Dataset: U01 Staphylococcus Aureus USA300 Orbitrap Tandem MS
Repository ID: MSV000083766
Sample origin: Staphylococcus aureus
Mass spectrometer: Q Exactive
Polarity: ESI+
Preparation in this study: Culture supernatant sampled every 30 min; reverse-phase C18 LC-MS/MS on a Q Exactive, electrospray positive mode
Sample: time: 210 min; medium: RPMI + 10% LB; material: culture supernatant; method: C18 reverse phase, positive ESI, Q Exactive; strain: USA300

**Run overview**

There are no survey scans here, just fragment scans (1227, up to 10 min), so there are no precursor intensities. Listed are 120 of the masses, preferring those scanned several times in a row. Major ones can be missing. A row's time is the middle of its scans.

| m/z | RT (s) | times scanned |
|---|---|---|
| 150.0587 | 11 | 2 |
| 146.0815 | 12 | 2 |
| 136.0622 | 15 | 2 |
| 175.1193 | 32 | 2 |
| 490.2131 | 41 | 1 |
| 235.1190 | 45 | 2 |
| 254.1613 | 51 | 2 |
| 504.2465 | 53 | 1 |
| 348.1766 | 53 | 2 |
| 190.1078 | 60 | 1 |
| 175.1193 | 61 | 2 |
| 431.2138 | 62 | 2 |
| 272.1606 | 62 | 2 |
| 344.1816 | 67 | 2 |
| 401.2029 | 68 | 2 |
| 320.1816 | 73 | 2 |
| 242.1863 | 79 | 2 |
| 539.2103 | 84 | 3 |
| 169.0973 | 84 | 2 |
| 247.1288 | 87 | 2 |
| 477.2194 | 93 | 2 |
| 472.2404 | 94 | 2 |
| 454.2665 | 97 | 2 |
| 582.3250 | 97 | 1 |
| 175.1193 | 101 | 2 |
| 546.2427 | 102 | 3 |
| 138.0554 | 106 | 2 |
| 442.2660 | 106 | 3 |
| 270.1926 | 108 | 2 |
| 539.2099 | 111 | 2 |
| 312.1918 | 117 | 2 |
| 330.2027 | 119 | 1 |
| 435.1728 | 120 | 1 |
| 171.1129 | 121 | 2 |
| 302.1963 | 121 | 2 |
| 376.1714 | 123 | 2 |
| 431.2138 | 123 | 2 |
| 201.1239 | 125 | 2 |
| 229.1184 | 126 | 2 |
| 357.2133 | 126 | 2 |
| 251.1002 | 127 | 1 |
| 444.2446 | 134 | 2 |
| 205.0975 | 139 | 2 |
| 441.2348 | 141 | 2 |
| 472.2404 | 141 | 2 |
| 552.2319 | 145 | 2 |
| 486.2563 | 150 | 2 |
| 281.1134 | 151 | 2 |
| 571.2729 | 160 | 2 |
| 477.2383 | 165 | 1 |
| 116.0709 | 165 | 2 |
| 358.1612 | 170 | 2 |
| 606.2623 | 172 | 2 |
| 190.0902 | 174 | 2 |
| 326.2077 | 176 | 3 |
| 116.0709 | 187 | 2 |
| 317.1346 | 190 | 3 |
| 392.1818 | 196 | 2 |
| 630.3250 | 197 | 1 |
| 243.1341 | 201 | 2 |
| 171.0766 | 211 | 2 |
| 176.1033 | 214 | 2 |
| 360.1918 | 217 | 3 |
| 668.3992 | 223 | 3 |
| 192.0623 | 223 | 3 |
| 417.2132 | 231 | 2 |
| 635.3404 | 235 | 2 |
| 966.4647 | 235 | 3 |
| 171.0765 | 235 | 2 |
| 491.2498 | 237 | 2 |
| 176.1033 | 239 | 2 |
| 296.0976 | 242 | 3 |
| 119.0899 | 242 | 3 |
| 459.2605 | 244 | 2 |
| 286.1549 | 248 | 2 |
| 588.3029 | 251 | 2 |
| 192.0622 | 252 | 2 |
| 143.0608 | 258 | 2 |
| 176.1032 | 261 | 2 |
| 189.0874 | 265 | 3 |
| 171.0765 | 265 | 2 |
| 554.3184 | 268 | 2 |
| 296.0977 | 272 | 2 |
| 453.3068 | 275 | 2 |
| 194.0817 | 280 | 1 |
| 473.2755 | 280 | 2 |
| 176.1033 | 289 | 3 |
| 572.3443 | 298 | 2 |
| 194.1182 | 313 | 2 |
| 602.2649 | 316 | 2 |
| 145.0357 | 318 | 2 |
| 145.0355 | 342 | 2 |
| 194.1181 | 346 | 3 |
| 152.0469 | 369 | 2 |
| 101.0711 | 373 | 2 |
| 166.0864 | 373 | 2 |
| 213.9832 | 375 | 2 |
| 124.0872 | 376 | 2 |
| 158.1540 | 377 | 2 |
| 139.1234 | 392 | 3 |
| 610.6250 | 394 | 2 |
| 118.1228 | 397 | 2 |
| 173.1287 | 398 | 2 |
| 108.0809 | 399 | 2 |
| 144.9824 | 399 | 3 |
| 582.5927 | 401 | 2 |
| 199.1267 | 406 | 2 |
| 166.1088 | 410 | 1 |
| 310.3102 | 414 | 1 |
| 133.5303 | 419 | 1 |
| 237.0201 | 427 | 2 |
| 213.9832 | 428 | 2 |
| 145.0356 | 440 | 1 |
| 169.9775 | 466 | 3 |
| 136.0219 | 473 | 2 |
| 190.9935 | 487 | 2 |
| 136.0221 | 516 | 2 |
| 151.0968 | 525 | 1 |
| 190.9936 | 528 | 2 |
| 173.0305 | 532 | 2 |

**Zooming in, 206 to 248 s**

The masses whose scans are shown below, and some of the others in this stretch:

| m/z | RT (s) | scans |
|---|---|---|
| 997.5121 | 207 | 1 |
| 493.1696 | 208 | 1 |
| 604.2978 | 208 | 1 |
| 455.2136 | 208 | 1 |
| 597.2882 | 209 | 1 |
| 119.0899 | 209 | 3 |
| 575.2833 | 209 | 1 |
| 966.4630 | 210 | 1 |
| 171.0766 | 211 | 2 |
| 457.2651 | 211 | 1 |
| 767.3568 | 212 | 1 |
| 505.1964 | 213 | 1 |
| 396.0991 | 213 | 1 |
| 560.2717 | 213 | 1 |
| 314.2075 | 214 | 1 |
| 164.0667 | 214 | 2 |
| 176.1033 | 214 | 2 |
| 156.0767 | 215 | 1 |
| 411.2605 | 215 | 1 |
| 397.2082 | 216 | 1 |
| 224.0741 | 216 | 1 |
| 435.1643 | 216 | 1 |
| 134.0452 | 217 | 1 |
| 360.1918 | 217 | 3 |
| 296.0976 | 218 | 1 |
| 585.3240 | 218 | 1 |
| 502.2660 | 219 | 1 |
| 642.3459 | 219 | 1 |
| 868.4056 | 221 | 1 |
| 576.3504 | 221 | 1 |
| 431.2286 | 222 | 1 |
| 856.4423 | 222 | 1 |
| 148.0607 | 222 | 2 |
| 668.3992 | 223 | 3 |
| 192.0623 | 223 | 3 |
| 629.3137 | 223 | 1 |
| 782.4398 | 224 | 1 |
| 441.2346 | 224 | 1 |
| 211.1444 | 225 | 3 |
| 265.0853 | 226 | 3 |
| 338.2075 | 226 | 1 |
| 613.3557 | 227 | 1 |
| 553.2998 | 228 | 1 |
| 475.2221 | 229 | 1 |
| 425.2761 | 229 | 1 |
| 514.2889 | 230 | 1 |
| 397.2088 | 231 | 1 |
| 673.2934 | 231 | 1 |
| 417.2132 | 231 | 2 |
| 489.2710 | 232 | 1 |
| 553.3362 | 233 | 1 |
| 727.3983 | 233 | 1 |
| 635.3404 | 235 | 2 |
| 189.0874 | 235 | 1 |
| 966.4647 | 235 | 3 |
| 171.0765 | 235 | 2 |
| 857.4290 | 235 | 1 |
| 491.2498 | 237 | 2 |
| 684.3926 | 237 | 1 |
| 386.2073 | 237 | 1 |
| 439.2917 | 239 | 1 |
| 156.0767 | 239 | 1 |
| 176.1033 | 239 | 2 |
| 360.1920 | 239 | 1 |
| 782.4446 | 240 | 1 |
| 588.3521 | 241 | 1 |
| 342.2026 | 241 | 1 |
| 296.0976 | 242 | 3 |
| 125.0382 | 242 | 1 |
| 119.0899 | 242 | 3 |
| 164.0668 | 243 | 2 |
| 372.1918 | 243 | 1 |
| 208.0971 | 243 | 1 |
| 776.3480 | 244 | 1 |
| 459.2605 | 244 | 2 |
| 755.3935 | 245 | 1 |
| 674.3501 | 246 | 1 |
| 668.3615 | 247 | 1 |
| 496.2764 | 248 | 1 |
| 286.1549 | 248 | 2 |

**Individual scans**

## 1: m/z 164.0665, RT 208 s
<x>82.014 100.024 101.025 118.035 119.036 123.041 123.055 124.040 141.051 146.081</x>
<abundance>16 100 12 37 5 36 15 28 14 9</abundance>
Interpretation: Probably not a sample metabolite as such: magnesium adduct ion, MgC6H10N3O+.

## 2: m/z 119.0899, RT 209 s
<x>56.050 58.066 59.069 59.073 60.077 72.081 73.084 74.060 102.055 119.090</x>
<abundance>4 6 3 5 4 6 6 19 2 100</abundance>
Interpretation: Mass differences fit CH2O2 to 73.084. No formula scored well. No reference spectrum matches.

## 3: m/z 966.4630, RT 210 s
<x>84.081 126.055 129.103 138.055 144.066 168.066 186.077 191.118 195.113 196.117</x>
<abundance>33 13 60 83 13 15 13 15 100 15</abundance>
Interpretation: [M+H]+ of C39H67N9O19: (NAG)(NAM)-AqKAA, CC(=O)NC1C(OC2C(CO)OC(O)C(NC(C)=O)C2OC(C)C(=O)NC(C)C(=O)NC(CCC(=O)NC(CCCCN)C(=O)NC(C)C(=O)NC(C)C(=O)O)C(N)=O)OC(CO)C(O)C1O, or an isomer much like it. Class: Carboxylic acids and derivatives.
Annotated peaks: 195.113 C10H15N2O2+ | 191.118 C11H15N2O+ | 168.066 C8H10NO3+ | 144.066 C6H10NO3+ | 138.055 C7H8NO2+ | 129.103 C6H13N2O+ | 126.055 C6H8NO2+ | 84.081 C5H10N+

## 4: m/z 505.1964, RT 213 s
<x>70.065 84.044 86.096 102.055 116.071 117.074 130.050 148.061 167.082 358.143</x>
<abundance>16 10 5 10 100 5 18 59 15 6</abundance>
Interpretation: Fragments with one fitting formula: 130.050 C5H8NO3+, 116.071 C5H10NO2+, 102.055 C4H8NO2+, 86.096 C5H12N+, 84.044 C4H6NO+, 70.065 C4H8N+. Often a marker: 70.065 (proline immonium); isomers are possible. Formula candidates: C20H33N4O9S+ 0.08. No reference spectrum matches.

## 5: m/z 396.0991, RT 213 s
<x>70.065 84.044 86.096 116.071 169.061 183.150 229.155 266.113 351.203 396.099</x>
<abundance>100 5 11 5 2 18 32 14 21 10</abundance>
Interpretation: Fragments with one fitting formula: 116.071 C5H10NO2+, 86.096 C5H12N+, 70.065 C4H8N+. Often a marker: 70.065 (proline immonium); isomers are possible. No formula scored well. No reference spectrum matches.

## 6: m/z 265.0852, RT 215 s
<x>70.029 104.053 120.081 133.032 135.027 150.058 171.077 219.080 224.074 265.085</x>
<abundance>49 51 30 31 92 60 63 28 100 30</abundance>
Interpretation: C9H17N2O5S+; most likely C9H16N2O5S as [M+H]+. No structure assigned.
Chance of each structure for C9H16N2O5S [M+H]+: 53% CSCCC(NC(=O)CC(N)C(=O)O)C(=O)O | 47% not listed
Annotated peaks: 265.085 C9H17N2O5S+ precursor | 219.080 C8H15N2O3S+ | 171.077 C7H11N2O3+ | 150.058 C5H12NO2S+ | 135.027 C8H7S+ | 133.032 C5H9O2S+ | 120.081 C8H10N+ | 104.053 C4H10NS+ | 70.029 C3H4NO+

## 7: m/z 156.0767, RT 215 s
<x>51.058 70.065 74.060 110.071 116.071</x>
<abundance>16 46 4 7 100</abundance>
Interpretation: Formula candidates: C6H10N3O2+ 0.87. If right, neutral C6H9N3O2, [M+H]+. Under C6H10N3O2+: fragment formulas: 116.071 C5H10NO2+, 110.071 C5H8N3+, 70.065 C4H8N+. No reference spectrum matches.

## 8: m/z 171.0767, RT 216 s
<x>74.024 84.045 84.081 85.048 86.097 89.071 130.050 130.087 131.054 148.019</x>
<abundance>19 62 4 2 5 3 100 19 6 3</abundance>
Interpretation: The ion is C7H11N2O3+. Class: Carboxylic acids and derivatives.
Annotated peaks: 130.050 C5H8NO3+ | 84.081 C5H10N+ | 84.045 C4H6NO+ | 74.024 C2H4NO2+

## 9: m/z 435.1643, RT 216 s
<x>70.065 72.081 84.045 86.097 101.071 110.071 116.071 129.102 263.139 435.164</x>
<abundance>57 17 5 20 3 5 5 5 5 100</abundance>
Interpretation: C18H28KN4O6+; most likely C18H28N4O6 as [M+K]+. No structure assigned. Class: Polypeptides. This ion alone may not settle the call.
Annotated peaks: 435.164 C18H28KN4O6+ precursor | 263.139 C14H19N2O3+ | 129.102 C6H13N2O+ | 116.071 C5H10NO2+ | 110.071 C5H8N3+ | 101.071 C4H9N2O+ | 86.097 C5H12N+ | 84.045 C4H6NO+ | 72.081 C4H10N+ | 70.065 C4H8N+

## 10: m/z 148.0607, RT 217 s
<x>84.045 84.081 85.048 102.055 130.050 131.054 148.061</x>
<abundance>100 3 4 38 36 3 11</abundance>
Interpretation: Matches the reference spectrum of glutamic acid. Formula C5H9NO4, ion [M+H]+, structure NC(CCC(=O)O)C(=O)O. (Carboxylic acids and derivatives).
Annotated peaks: 148.061 C5H10NO4+ precursor | 130.050 C5H8NO3+ | 102.055 C4H8NO2+ | 84.045 C4H6NO+

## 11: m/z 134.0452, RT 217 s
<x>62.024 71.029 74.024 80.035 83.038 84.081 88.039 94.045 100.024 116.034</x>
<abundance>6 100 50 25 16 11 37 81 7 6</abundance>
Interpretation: The ion is C4H8NO4+. Much of the strong signal is not assigned to this ion.

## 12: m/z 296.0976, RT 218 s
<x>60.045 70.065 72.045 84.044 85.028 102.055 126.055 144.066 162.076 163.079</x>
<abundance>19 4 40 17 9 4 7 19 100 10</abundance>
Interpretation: C10H18NO9+; most likely C10H17NO9 as [M+H]+. No structure assigned.
Chance of each structure for C10H17NO9 [M+H]+: 44% malyl alpha-glucosaminide, NC1C(OC(CC(=O)O)C(=O)O)OC(CO)C(O)C1O | 7% NC1C(OC(=O)C(O)CC(=O)O)OC(CO)C(O)C1O | 49% not listed
Annotated peaks: 162.076 C6H12NO4+ | 144.066 C6H10NO3+ | 126.055 C6H8NO2+ | 102.055 C4H8NO2+ | 85.028 C4H5O2+ | 84.044 C4H6NO+ | 72.045 C3H6NO+ | 70.065 C4H8N+ | 60.045 C2H6NO+

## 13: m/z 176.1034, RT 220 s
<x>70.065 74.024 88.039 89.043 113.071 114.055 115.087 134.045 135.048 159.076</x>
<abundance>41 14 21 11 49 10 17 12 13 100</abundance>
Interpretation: C6H14N3O3+; most likely C6H13N3O3 as [M+H]+. No structure assigned.
Chance of each structure for C6H13N3O3 [M+H]+: 47% Citrulline, NC(=O)NCCCC(N)C(=O)O | 53% not listed
Annotated peaks: 159.076 C6H11N2O3+ | 115.087 C5H11N2O+ | 114.055 C5H8NO2+ | 113.071 C5H9N2O+ | 88.039 C3H6NO2+ | 74.024 C2H4NO2+ | 70.065 C4H8N+

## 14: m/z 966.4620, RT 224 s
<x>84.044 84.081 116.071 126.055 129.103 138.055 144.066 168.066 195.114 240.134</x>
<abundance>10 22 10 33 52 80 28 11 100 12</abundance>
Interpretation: [M+H]+ of C39H67N9O19: (NAG)(NAM)-AqKAA, CC(=O)NC1C(OC2C(CO)OC(O)C(NC(C)=O)C2OC(C)C(=O)NC(C)C(=O)NC(CCC(=O)NC(CCCCN)C(=O)NC(C)C(=O)NC(C)C(=O)O)C(N)=O)OC(CO)C(O)C1O, or an isomer much like it. Class: Carboxylic acids and derivatives.
Annotated peaks: 240.134 C11H18N3O3+ | 195.114 C10H15N2O2+ | 168.066 C8H10NO3+ | 144.066 C6H10NO3+ | 138.055 C7H8NO2+ | 129.103 C6H13N2O+ | 126.055 C6H8NO2+ | 116.071 C5H10NO2+ | 84.081 C5H10N+ | 84.044 C4H6NO+

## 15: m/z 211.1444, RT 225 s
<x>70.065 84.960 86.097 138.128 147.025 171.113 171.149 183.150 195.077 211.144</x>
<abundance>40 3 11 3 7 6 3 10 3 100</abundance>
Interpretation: Tentative: Cyclo(proline-leucine) (C11H18N2O2, [M+H]+), CC(C)CC1N=C(O)C2CCCN2C1=O, or a close isomer. (Organic acids and derivatives > Carboxylic acids and derivatives).
Annotated peaks: 211.144 C11H19N2O2+ precursor | 183.150 C10H19N2O+ | 138.128 C9H16N+ | 86.097 C5H12N+ | 70.065 C4H8N+

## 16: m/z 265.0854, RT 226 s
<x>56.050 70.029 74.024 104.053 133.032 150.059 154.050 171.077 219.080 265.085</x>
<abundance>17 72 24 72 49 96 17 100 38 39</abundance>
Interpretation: C9H17N2O5S+; most likely C9H16N2O5S as [M+H]+. No structure assigned.
Chance of each structure for C9H16N2O5S [M+H]+: 57% CSCCC(NC(=O)CC(N)C(=O)O)C(=O)O | 43% not listed
Annotated peaks: 265.085 C9H17N2O5S+ precursor | 219.080 C8H15N2O3S+ | 171.077 C7H11N2O3+ | 154.050 C7H8NO3+ | 150.059 C5H12NO2S+ | 133.032 C5H9O2S+ | 104.053 C4H10NS+ | 74.024 C2H4NO2+ | 70.029 C3H4NO+ | 56.050 C3H6N+

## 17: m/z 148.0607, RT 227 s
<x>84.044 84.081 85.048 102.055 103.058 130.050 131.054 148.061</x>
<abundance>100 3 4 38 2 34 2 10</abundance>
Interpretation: C5H9NO4, seen as [M+H]+. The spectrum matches glutamic acid, NC(CCC(=O)O)C(=O)O (MSI level 2). A positional isomer or stereoisomer could give the same spectrum. Compound class: Organic acids and derivatives / Carboxylic acids and derivatives.
Annotated peaks: 148.061 C5H10NO4+ precursor | 130.050 C5H8NO3+ | 102.055 C4H8NO2+ | 84.044 C4H6NO+

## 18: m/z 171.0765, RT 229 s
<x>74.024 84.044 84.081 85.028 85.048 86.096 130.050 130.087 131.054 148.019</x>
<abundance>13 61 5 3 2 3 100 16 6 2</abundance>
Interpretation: The ion is C7H11N2O3+. Class: Carboxylic acids and derivatives.
Annotated peaks: 130.050 C5H8NO3+ | 84.081 C5H10N+ | 84.044 C4H6NO+ | 74.024 C2H4NO2+

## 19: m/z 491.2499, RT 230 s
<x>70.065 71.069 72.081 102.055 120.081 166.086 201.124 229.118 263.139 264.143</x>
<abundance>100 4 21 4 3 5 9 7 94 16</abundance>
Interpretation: The ion is C24H35N4O7+. Class: Carboxylic acids and derivatives.
Annotated peaks: 263.139 C14H19N2O3+ | 229.118 C10H17N2O4+ | 201.124 C9H17N2O3+ | 166.086 C9H12NO2+ | 72.081 C4H10N+ | 70.065 C4H8N+

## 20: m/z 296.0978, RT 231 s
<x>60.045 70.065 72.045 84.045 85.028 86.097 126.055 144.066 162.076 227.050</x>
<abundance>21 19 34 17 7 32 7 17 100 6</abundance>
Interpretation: C10H18NO9+; most likely C10H17NO9 as [M+H]+. No structure assigned.
Chance of each structure for C10H17NO9 [M+H]+: 44% malyl alpha-glucosaminide, NC1C(OC(CC(=O)O)C(=O)O)OC(CO)C(O)C1O | 7% NC1C(OC(=O)C(O)CC(=O)O)OC(CO)C(O)C1O | 49% not listed
Annotated peaks: 162.076 C6H12NO4+ | 144.066 C6H10NO3+ | 126.055 C6H8NO2+ | 86.097 C5H12N+ | 85.028 C4H5O2+ | 84.045 C4H6NO+ | 72.045 C3H6NO+ | 70.065 C4H8N+ | 60.045 C2H6NO+

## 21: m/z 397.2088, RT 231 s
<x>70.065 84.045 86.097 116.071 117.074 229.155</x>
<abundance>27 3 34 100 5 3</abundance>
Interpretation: The ion is C18H29N4O6+. Class: Polypeptides. May be an in-source fragment.
Annotated peaks: 116.071 C5H10NO2+ | 86.097 C5H12N+ | 70.065 C4H8N+

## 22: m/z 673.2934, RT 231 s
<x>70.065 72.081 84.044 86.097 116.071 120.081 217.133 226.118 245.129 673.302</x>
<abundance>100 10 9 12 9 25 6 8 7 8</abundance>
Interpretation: Fragments with one fitting formula: 120.081 C8H10N+, 116.071 C5H10NO2+, 86.097 C5H12N+, 84.044 C4H6NO+, 72.081 C4H10N+, 70.065 C4H8N+. Often a marker: 120.081 (phenylalanine immonium), 70.065 (proline immonium); isomers are possible. Formula candidates: C29H45N4O14+ 0.09. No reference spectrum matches.

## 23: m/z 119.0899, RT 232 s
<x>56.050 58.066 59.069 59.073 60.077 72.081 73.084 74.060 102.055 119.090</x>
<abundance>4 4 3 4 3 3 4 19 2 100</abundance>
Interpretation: Mass differences fit CH2O2 to 73.084, C2H4O2 to 59.069. No formula scored well. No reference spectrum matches.

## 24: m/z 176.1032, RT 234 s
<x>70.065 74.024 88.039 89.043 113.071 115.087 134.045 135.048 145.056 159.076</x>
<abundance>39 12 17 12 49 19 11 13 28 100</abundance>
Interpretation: C6H14N3O3+; most likely C6H13N3O3 as [M+H]+. No structure assigned.
Chance of each structure for C6H13N3O3 [M+H]+: 47% Citrulline, NC(=O)NCCCC(N)C(=O)O | 53% not listed
Annotated peaks: 159.076 C6H11N2O3+ | 115.087 C5H11N2O+ | 113.071 C5H9N2O+ | 88.039 C3H6NO2+ | 74.024 C2H4NO2+ | 70.065 C4H8N+

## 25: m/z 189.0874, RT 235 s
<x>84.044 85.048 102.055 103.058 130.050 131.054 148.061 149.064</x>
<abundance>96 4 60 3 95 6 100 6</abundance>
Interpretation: The ion is C7H13N2O4+. Class: Carboxylic acids and derivatives.
Annotated peaks: 148.061 C5H10NO4+ | 130.050 C5H8NO3+ | 102.055 C4H8NO2+ | 84.044 C4H6NO+

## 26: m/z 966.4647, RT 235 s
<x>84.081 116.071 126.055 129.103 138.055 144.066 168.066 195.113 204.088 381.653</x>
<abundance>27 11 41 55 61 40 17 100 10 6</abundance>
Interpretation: [M+H]+ of C39H67N9O19: (NAG)(NAM)-AqKAA, CC(=O)NC1C(OC2C(CO)OC(O)C(NC(C)=O)C2OC(C)C(=O)NC(C)C(=O)NC(CCC(=O)NC(CCCCN)C(=O)NC(C)C(=O)NC(C)C(=O)O)C(N)=O)OC(CO)C(O)C1O, or an isomer much like it. Class: Carboxylic acids and derivatives.
Annotated peaks: 195.113 C10H15N2O2+ | 168.066 C8H10NO3+ | 144.066 C6H10NO3+ | 138.055 C7H8NO2+ | 129.103 C6H13N2O+ | 126.055 C6H8NO2+ | 116.071 C5H10NO2+ | 84.081 C5H10N+

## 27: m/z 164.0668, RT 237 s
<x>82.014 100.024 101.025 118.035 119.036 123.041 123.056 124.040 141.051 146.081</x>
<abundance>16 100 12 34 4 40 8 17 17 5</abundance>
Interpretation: Probably not a sample metabolite as such: magnesium adduct ion, MgC6H10N3O+.

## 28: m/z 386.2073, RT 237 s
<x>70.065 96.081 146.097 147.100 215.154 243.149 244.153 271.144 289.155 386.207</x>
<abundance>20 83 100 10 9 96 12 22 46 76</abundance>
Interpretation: Tentative composition C21H28N3O4+.
Annotated peaks: 386.207 C21H28N3O4+ precursor | 289.155 C16H21N2O3+ | 271.144 C16H19N2O2+ | 243.149 C15H19N2O+ | 215.154 C14H19N2+ | 146.097 C10H12N+ | 96.081 C6H10N+ | 70.065 C4H8N+

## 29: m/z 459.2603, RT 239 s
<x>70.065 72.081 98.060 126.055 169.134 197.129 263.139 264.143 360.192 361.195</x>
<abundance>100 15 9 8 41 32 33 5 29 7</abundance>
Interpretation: C24H35N4O5+; most likely C24H34N4O5 as [M+H]+. No structure assigned. Class: Polypeptides.
Chance of each structure for C24H34N4O5 [M+H]+: 22% CC(C)C(N)C(=O)N1CCCC1C(=O)N1CCCC1C(=O)NC(Cc1ccccc1)C(=O)O (in silico) | 78% not listed
Annotated peaks: 360.192 C19H26N3O4+ | 263.139 C14H19N2O3+ | 197.129 C10H17N2O2+ | 169.134 C9H17N2O+ | 126.055 C6H8NO2+ | 98.060 C5H8NO+ | 72.081 C4H10N+ | 70.065 C4H8N+

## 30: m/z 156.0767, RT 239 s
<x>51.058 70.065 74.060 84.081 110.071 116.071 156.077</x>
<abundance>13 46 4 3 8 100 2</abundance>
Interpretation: Formula candidates: C6H10N3O2+ 0.88. If right, neutral C6H9N3O2, [M+H]+. Under C6H10N3O2+: fragment formulas: 116.071 C5H10NO2+, 110.071 C5H8N3+, 70.065 C4H8N+. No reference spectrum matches.

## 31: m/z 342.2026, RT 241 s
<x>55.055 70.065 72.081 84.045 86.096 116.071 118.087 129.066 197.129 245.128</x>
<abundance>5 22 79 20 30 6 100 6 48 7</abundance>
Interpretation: The ion is C16H28N3O5+.
Chance of each structure: 11% Glu-Ile-Val, CCC(C)C(NC(=O)C(N)CCC(=O)O)C(=O)NC(C(=O)O)C(C)C as [M+H-H2O]+ | 9% CCC(C)C(NC(=O)C1CCC(=O)N1)C(=O)NC(C(=O)O)C(C)C as [M+H]+ (in silico) | 80% not listed
Annotated peaks: 245.128 C14H17N2O2+ | 197.129 C10H17N2O2+ | 129.066 C5H9N2O2+ | 118.087 C5H12NO2+ | 116.071 C5H10NO2+ | 86.096 C5H12N+ | 84.045 C4H6NO+ | 72.081 C4H10N+ | 70.065 C4H8N+ | 55.055 C4H7+

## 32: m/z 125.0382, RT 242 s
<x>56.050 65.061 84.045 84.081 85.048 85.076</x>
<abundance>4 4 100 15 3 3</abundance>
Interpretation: No formula scored well. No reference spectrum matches.

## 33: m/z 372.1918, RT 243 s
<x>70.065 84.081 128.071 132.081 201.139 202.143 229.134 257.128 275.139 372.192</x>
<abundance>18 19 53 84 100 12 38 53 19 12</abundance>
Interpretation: C20H26N3O4+; most likely C20H25N3O4 as [M+H]+. No structure assigned. Class: Carboxylic acids and derivatives.
Annotated peaks: 372.192 C20H26N3O4+ precursor | 275.139 C15H19N2O3+ | 257.128 C15H17N2O2+ | 229.134 C14H17N2O+ | 201.139 C13H17N2+ | 132.081 C9H10N+ | 128.071 C6H10NO2+ | 84.081 C5H10N+ | 70.065 C4H8N+

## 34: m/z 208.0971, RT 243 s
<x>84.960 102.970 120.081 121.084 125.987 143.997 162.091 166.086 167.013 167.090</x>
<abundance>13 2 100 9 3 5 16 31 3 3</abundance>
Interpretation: Neutral formula C11H13NO3 ([M+H]+); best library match N-acetylphenylalanine, SMILES CC(=O)NC(Cc1ccccc1)C(=O)O. (Carboxylic acids and derivatives).
Annotated peaks: 166.086 C9H12NO2+ | 162.091 C10H12NO+ | 120.081 C8H10N+ phenylalanine immonium

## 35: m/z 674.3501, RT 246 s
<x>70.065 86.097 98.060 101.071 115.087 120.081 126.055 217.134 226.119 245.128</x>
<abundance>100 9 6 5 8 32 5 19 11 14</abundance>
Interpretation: [M+H]+ of C32H47N7O9; a weak lead is CC(C)C(NC(=O)C(CO)NC(=O)C(CCC(N)=O)NC(=O)C1CCCN1C(=O)C1CCCN1C(=O)C(N)Cc1ccccc1)C(=O)O or something close to it. Class: Polypeptides.
Annotated peaks: 245.128 C14H17N2O2+ | 226.119 C10H16N3O3+ | 217.134 C13H17N2O+ | 126.055 C6H8NO2+ | 120.081 C8H10N+ | 115.087 C5H11N2O+ | 101.071 C4H9N2O+ | 98.060 C5H8NO+ | 86.097 C5H12N+ | 70.065 C4H8N+

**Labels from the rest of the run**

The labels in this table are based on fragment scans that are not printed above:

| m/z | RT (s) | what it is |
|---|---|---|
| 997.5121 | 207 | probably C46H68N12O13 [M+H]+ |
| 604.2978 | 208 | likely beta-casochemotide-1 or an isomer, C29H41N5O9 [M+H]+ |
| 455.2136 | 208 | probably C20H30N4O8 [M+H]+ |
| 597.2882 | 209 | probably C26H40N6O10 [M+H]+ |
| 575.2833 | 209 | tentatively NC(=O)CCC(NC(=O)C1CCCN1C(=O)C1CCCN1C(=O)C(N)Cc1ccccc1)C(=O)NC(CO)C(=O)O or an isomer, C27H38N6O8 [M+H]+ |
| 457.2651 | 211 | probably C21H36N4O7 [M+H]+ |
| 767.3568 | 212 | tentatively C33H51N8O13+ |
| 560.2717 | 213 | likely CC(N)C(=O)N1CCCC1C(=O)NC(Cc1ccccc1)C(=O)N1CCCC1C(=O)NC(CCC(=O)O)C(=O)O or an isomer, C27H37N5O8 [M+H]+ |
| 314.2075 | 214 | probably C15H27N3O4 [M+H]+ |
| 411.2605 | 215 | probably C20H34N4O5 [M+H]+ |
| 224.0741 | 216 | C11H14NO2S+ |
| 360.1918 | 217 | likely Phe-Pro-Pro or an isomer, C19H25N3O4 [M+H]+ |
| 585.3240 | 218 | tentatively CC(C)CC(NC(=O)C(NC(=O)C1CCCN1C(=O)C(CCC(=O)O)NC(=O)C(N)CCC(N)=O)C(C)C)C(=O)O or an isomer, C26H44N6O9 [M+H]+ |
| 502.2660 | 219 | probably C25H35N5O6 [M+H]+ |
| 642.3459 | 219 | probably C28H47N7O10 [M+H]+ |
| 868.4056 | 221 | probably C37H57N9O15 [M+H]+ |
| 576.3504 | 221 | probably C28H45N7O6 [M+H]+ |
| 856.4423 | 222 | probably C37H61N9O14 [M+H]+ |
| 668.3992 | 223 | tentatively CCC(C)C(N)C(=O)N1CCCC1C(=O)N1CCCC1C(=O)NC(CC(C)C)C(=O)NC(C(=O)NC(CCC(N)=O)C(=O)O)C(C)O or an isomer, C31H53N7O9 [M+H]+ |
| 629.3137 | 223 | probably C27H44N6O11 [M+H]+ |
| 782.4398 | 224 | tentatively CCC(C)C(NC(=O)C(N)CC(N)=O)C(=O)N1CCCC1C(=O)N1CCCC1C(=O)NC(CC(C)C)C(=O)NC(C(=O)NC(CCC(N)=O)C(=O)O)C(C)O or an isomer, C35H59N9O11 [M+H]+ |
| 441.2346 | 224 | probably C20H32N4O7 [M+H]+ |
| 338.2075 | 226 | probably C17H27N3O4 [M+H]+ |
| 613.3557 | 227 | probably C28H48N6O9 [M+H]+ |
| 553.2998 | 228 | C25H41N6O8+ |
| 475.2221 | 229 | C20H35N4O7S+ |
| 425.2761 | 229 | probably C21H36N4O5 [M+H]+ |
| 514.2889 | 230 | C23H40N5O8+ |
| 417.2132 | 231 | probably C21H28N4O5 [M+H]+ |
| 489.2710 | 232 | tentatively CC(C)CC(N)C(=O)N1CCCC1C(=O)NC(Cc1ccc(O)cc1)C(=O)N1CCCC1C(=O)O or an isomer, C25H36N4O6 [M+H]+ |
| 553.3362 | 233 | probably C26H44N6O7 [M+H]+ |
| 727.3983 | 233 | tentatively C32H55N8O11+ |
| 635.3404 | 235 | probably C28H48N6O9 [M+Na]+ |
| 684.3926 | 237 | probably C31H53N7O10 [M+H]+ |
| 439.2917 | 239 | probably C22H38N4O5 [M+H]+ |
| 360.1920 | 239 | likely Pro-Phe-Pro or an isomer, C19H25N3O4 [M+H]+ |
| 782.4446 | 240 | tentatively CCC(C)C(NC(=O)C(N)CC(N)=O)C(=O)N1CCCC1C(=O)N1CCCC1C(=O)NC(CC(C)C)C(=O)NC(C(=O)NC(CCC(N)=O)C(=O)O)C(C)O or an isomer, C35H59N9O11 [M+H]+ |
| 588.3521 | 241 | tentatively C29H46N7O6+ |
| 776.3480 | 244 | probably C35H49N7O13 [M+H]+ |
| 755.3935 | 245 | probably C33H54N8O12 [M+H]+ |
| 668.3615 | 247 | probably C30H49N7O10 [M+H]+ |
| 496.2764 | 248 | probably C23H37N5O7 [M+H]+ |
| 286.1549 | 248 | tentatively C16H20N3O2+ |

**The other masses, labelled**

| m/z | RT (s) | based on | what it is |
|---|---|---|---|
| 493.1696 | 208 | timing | probably [M+K]+ of the molecule that gives 455.2136 (C20H30N4O8) |
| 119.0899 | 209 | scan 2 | unassigned |
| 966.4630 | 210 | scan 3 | (NAG)(NAM)-AqKAA or an isomer, C39H67N9O19 [M+H]+ |
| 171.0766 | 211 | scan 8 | C7H11N2O3+ |
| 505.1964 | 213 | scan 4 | unassigned |
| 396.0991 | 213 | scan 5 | unassigned |
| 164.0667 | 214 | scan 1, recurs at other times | probably a magnesium adduct ion (perhaps background, or a peak's tail) |
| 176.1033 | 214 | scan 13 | probably C6H13N3O3 [M+H]+ |
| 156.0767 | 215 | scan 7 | unassigned |
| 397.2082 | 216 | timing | probably [M+H]+ of the molecule that gives 435.1643 (C18H28N4O6) |
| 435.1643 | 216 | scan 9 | probably C18H28N4O6 [M+K]+ |
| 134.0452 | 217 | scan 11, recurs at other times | probably C4H8NO4+ (the spectrum may be mixed) (perhaps background, or a peak's tail) |
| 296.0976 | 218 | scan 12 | probably C10H17NO9 [M+H]+ |
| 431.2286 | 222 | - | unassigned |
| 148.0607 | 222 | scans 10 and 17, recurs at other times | putatively glutamic acid, C5H9NO4 [M+H]+ (perhaps background, or a peak's tail) |
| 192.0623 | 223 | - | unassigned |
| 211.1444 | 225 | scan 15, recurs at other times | tentatively Cyclo(proline-leucine) or an isomer, C11H18N2O2 [M+H]+ (perhaps background, or a peak's tail) |
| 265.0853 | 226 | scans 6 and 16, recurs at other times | probably C9H16N2O5S [M+H]+ (perhaps background, or a peak's tail) |
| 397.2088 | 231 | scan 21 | C18H29N4O6+ |
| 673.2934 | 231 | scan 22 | unassigned |
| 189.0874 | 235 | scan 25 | C7H13N2O4+ |
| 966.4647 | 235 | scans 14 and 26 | (NAG)(NAM)-AqKAA or an isomer, C39H67N9O19 [M+H]+ |
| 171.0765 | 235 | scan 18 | C7H11N2O3+ |
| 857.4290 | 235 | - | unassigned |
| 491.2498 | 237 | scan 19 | C24H35N4O7+ |
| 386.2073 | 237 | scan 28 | tentatively C21H28N3O4+ |
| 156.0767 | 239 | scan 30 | unassigned |
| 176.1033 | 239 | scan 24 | probably C6H13N3O3 [M+H]+ |
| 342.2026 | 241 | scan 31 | C16H28N3O5+ |
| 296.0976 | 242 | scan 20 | probably C10H17NO9 [M+H]+ |
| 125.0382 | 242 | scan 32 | unassigned |
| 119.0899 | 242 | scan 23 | unassigned |
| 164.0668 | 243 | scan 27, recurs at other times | probably a magnesium adduct ion (perhaps background, or a peak's tail) |
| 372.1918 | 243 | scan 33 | probably C20H25N3O4 [M+H]+ |
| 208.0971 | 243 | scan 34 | putatively N-acetylphenylalanine, C11H13NO3 [M+H]+ |
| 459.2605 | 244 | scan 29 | probably C24H34N4O5 [M+H]+ |
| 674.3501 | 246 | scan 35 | tentatively CC(C)C(NC(=O)C(CO)NC(=O)C(CCC(N)=O)NC(=O)C1CCCN1C(=O)C1CCCN1C(=O)C(N)Cc1ccccc1)C(=O)O or an isomer, C32H47N7O9 [M+H]+ |

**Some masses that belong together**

- At 208 s, 2 masses probably come from one molecule, C20H30N4O8: 455.2136 [M+H]+ and 493.1696 [M+K]+.
- At 216 s, 2 masses probably come from one molecule, C18H28N4O6: 435.1643 [M+K]+ and 397.2082 [M+H]+.